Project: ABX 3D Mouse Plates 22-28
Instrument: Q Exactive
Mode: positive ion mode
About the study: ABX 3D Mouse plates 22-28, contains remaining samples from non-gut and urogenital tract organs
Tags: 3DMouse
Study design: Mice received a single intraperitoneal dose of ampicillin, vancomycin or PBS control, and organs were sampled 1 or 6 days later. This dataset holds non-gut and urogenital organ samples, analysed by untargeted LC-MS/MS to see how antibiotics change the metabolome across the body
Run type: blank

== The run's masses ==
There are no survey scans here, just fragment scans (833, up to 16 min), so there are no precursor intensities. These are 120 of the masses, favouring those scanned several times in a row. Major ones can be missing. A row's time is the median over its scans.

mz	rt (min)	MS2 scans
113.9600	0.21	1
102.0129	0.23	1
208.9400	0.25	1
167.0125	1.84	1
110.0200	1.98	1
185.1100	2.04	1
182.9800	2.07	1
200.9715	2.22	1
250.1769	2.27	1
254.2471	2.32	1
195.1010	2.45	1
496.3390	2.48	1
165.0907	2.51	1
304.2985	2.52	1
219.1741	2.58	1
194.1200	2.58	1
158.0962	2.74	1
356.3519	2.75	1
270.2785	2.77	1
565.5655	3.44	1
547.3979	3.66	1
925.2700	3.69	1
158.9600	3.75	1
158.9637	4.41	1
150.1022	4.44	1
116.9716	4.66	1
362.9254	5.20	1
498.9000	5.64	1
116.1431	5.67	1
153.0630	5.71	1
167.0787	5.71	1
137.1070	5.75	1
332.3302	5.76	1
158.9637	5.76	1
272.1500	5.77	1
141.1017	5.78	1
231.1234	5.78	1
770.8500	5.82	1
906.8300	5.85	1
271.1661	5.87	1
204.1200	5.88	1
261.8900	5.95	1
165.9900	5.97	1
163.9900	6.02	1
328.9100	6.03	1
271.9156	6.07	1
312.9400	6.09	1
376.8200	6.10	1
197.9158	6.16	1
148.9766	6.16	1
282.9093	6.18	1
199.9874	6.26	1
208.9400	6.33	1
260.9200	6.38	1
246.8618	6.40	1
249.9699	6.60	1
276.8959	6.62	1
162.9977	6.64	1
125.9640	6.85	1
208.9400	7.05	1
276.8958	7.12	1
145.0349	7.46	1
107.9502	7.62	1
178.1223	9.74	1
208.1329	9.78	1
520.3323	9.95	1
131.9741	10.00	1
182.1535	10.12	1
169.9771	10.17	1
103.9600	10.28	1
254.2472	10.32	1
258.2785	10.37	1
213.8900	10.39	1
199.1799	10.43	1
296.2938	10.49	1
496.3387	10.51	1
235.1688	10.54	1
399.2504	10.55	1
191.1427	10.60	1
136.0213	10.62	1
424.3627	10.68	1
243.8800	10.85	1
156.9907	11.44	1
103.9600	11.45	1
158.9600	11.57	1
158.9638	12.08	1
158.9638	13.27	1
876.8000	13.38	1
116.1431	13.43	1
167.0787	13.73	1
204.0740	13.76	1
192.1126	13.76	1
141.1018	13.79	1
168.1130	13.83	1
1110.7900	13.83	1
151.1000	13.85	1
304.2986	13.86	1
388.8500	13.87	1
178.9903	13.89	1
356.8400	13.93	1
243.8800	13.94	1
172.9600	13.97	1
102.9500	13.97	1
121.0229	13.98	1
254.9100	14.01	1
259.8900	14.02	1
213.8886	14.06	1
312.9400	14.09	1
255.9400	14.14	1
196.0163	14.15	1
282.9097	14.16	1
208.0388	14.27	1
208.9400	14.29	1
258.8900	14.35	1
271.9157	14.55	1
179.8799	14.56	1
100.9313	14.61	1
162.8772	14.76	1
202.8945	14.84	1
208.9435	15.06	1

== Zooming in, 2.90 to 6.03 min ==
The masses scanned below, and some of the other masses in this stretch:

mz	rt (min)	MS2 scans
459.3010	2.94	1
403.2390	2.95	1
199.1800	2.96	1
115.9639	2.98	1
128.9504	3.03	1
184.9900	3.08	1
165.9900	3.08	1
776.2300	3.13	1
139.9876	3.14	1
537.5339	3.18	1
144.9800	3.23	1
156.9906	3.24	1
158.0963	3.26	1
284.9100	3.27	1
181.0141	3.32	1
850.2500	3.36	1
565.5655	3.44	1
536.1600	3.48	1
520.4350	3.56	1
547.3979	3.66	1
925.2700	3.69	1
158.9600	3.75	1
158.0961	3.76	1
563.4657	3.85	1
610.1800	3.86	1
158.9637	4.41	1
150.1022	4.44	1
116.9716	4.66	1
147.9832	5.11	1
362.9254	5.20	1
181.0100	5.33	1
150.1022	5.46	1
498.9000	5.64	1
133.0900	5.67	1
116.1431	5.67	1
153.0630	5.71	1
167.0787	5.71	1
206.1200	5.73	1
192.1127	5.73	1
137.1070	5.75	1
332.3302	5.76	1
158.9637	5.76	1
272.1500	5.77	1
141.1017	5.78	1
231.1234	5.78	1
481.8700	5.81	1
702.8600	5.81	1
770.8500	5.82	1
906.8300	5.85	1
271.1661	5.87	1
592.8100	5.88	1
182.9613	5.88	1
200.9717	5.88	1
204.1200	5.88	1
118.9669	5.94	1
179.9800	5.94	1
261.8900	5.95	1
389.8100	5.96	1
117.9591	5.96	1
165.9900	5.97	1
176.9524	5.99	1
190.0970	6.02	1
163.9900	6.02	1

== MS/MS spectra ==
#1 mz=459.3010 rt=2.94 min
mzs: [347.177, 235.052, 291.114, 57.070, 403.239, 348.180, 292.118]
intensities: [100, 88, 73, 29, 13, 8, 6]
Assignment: Ion C28H44O3P+, likely [M+H]+ of C28H43O3P; structure open. (p = 0.91). Likely class: Benzene and substituted derivatives.
Ranked candidates for C28H43O3P [M+H]+:
- 0.30 bis(2,4-ditert-butylphenyl) hydrogen phosphite, CC(C)(C)c1ccc(OP(O)Oc2ccc(C(C)(C)C)cc2C(C)(C)C)c(C(C)(C)C)c1
- 0.03 bis(3,5-ditert-butylphenyl) hydrogen phosphite, CC(C)(C)c1cc(OP(O)Oc2cc(C(C)(C)C)cc(C(C)(C)C)c2)cc(C(C)(C)C)c1
- 0.03 bis(3,4-ditert-butylphenyl) hydrogen phosphite, CC(C)(C)c1ccc(OP(O)Oc2ccc(C(C)(C)C)c(C(C)(C)C)c2)cc1C(C)(C)C
- 0.64 other
Peaks:
- 403.239 C24H36O3P+
- 347.177 C20H28O3P+
- 291.114 C16H20O3P+
- 235.052 C12H12O3P+
- 57.070 C4H9+

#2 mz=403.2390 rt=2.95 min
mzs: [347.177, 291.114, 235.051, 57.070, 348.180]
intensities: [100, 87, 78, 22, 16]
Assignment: Ion C24H36O3P+, likely [M+H]+ of C24H35O3P; structure open. (p = 0.97). Likely class: Benzene and substituted derivatives.
Ranked candidates for C24H35O3P [M+H]+:
- 0.12 CC(C)(C)c1ccc(OP(O)Oc2ccc(C(C)(C)C)cc2C(C)(C)C)cc1
- 0.09 CC(C)(C)c1ccc(OP(O)Oc2ccccc2C(C)(C)C)c(C(C)(C)C)c1
- 0.04 CCCCOP(Oc1ccc(C(C)(C)C)cc1)Oc1ccc(C(C)(C)C)cc1 (in silico)
- 0.75 other
Peaks:
- 347.177 C20H28O3P+
- 291.114 C16H20O3P+
- 235.051 C12H12O3P+
- 57.070 C4H9+

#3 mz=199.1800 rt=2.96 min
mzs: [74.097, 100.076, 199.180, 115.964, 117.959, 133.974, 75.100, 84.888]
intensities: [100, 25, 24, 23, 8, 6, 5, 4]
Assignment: Ion C11H23N2O+, likely [M+H]+ of C11H22N2O; structure open. (p = 0.94). Likely class: Organic carbonic acids and derivatives.
Ranked candidates for C11H22N2O [M+H]+:
- 0.10 3-cyclohexyl-1,1-diethylurea, CCN(CC)C(=O)NC1CCCCC1
- 0.90 other
Peaks:
- 199.180 C11H23N2O+ precursor
- 100.076 C5H10NO+
- 74.097 C4H12N+

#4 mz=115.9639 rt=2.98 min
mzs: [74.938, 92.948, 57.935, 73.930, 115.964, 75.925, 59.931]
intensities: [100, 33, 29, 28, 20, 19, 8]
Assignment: Likely inorganic or metal-containing ion. (p = 0.80)

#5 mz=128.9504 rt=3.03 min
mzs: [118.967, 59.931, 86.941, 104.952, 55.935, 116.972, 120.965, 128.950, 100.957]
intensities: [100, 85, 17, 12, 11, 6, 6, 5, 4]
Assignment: Likely inorganic or metal-containing ion. (p = 0.80)

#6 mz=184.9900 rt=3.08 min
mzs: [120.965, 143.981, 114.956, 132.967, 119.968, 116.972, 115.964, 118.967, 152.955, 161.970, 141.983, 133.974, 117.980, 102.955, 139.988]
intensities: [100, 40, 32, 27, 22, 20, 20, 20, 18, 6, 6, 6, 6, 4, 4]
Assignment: Likely inorganic or metal-containing ion. (p = 0.80)

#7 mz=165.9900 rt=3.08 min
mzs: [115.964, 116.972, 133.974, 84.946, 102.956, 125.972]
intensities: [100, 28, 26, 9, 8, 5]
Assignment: Likely inorganic or metal-containing ion. (p = 0.80)

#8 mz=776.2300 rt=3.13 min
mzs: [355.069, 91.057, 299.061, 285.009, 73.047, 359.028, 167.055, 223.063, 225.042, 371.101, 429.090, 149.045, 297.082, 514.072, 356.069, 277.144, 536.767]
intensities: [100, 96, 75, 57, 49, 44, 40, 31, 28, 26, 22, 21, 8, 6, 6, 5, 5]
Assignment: Likely siloxane background ion. (p = 0.95)

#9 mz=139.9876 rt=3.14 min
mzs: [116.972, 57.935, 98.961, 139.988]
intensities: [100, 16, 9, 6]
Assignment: Likely inorganic or metal-containing ion. (p = 0.80)

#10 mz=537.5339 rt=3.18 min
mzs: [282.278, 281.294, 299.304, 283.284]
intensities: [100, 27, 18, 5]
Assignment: [M+H]+ of C34H68N2O2; a weak lead is N-[2-(hexadecanoylamino)ethyl]hexadecanamide, CCCCCCCCCCCCCCCC(=O)NCCNC(=O)CCCCCCCCCCCCCCC or something close to it. (p = 0.51). Likely class: Fatty Acyls.
Ranked candidates for C34H68N2O2 [M+H]+:
- 0.40 N-[2-(hexadecanoylamino)ethyl]hexadecanamide, CCCCCCCCCCCCCCCC(=O)NCCNC(=O)CCCCCCCCCCCCCCC
- 0.60 other
Peaks:
- 299.304 C18H39N2O+
- 282.278 C18H36NO+
- 281.294 C18H37N2+

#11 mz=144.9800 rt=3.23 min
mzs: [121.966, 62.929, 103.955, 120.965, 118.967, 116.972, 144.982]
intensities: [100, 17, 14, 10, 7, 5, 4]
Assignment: Likely inorganic or metal-containing ion. (p = 0.80)

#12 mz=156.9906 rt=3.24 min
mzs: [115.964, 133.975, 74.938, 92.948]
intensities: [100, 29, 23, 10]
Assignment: Likely inorganic or metal-containing ion. (p = 0.80)

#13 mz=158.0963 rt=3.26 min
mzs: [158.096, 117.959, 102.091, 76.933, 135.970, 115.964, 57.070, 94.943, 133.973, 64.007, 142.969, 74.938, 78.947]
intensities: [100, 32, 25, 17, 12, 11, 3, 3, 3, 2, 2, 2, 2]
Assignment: Likely inorganic or metal-containing ion. (p = 0.80)

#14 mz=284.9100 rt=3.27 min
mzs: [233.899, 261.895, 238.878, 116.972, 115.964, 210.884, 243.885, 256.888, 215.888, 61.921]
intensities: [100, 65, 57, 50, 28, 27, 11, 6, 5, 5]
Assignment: Likely inorganic or metal-containing ion. (p = 0.80)

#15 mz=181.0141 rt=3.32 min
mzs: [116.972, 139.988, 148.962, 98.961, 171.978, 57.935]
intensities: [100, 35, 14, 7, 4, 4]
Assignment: Likely inorganic or metal-containing ion. (p = 0.80)

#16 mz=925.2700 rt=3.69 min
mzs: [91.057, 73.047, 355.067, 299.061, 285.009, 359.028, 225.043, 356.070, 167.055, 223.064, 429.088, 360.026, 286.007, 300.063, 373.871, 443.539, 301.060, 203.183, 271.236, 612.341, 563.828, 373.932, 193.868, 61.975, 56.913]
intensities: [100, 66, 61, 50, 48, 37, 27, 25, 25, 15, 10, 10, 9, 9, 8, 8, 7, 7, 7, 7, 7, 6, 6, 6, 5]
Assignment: Likely siloxane background ion. (p = 0.95)

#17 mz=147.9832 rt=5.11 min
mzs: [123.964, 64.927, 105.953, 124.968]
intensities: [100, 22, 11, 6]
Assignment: Likely inorganic or metal-containing ion. (p = 0.80)

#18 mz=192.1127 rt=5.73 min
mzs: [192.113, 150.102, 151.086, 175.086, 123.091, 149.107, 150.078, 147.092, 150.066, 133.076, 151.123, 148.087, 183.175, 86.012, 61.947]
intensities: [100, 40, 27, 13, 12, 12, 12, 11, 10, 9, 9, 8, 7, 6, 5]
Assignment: The ion is C10H14N3O+. (p = 0.95).
Peaks:
- 192.113 C10H14N3O+ precursor
- 175.086 C10H11N2O+
- 151.086 C8H11N2O+
- 150.102 C8H12N3+
- 150.078 C8H10N2O+•
- 150.066 C7H8N3O+
- 149.107 C9H13N2+
- 148.087 C8H10N3+
- 147.092 C9H11N2+
- 133.076 C8H9N2+
- 123.091 C7H11N2+

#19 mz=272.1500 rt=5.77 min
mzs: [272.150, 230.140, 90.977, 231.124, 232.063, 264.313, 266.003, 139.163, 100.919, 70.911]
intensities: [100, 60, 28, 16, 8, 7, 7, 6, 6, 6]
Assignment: The ion is C14H18N5O+. Another ion of the same compound would help confirm this. (p = 0.94).
Peaks:
- 272.150 C14H18N5O+ precursor
- 231.124 C12H15N4O+
- 230.140 C12H16N5+

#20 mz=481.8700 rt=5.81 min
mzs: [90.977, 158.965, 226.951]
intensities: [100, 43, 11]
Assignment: Likely inorganic or metal-containing ion. (p = 0.80)

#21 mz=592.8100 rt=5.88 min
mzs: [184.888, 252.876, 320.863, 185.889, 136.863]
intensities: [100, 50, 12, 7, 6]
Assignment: Likely inorganic or metal-containing ion. (p = 0.80)

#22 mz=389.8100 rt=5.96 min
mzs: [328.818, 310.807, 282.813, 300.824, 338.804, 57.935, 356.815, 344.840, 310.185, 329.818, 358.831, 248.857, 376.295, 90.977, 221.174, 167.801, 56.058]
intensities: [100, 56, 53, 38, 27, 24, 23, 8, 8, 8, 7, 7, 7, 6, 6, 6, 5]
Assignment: Likely inorganic or metal-containing ion. (p = 0.80)

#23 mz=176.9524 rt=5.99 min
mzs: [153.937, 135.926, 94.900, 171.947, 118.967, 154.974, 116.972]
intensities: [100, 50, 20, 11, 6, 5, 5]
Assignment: Likely inorganic or metal-containing ion. (p = 0.80)

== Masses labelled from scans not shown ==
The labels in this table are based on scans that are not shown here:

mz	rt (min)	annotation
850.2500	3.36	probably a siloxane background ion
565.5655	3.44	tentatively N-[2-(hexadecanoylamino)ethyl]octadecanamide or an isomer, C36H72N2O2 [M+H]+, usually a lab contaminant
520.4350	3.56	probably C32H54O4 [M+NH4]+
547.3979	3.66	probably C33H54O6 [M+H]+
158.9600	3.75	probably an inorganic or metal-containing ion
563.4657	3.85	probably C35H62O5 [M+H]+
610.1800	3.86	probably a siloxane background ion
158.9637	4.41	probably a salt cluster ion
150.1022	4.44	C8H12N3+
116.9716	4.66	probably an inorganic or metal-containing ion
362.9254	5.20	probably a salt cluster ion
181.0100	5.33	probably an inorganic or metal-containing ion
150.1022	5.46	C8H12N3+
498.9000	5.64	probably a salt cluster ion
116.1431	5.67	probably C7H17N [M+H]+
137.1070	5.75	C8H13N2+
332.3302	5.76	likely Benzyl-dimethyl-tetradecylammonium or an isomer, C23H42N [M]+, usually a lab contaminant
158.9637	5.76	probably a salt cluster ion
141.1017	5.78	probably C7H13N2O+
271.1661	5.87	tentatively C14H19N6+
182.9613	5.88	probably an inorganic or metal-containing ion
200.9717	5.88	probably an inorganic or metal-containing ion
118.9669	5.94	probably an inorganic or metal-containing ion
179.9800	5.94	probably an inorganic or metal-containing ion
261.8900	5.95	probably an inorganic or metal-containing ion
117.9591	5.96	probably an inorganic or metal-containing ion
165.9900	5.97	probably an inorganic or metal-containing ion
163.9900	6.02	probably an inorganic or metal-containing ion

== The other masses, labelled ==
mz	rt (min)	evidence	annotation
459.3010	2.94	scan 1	probably C28H43O3P [M+H]+
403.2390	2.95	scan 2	probably C24H35O3P [M+H]+
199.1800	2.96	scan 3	probably C11H22N2O [M+H]+
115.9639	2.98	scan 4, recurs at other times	probably an inorganic or metal-containing ion (perhaps background, or a peak's tail)
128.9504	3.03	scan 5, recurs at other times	probably an inorganic or metal-containing ion (perhaps background, or a peak's tail)
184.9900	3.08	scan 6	probably an inorganic or metal-containing ion
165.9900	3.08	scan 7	probably an inorganic or metal-containing ion
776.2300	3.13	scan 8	probably a siloxane background ion
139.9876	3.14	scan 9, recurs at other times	probably an inorganic or metal-containing ion (perhaps background, or a peak's tail)
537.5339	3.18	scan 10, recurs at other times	tentatively N-[2-(hexadecanoylamino)ethyl]hexadecanamide or an isomer, C34H68N2O2 [M+H]+, usually a lab contaminant (perhaps background, or a peak's tail)
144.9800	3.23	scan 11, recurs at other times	probably an inorganic or metal-containing ion (perhaps background, or a peak's tail)
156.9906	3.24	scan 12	probably an inorganic or metal-containing ion
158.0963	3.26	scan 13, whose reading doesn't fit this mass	unknown
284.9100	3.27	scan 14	probably an inorganic or metal-containing ion
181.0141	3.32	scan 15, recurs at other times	probably an inorganic or metal-containing ion (perhaps background, or a peak's tail)
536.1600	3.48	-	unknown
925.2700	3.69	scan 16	probably a siloxane background ion
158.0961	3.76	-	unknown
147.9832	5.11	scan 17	probably an inorganic or metal-containing ion
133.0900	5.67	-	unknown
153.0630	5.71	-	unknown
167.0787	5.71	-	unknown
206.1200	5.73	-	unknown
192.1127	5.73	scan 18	C10H14N3O+
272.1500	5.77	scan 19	probably C14H18N5O+
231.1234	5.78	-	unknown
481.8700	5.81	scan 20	probably an inorganic or metal-containing ion
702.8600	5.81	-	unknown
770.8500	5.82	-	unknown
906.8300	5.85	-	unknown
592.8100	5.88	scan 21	probably an inorganic or metal-containing ion
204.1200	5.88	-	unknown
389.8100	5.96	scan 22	probably an inorganic or metal-containing ion
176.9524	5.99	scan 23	probably an inorganic or metal-containing ion
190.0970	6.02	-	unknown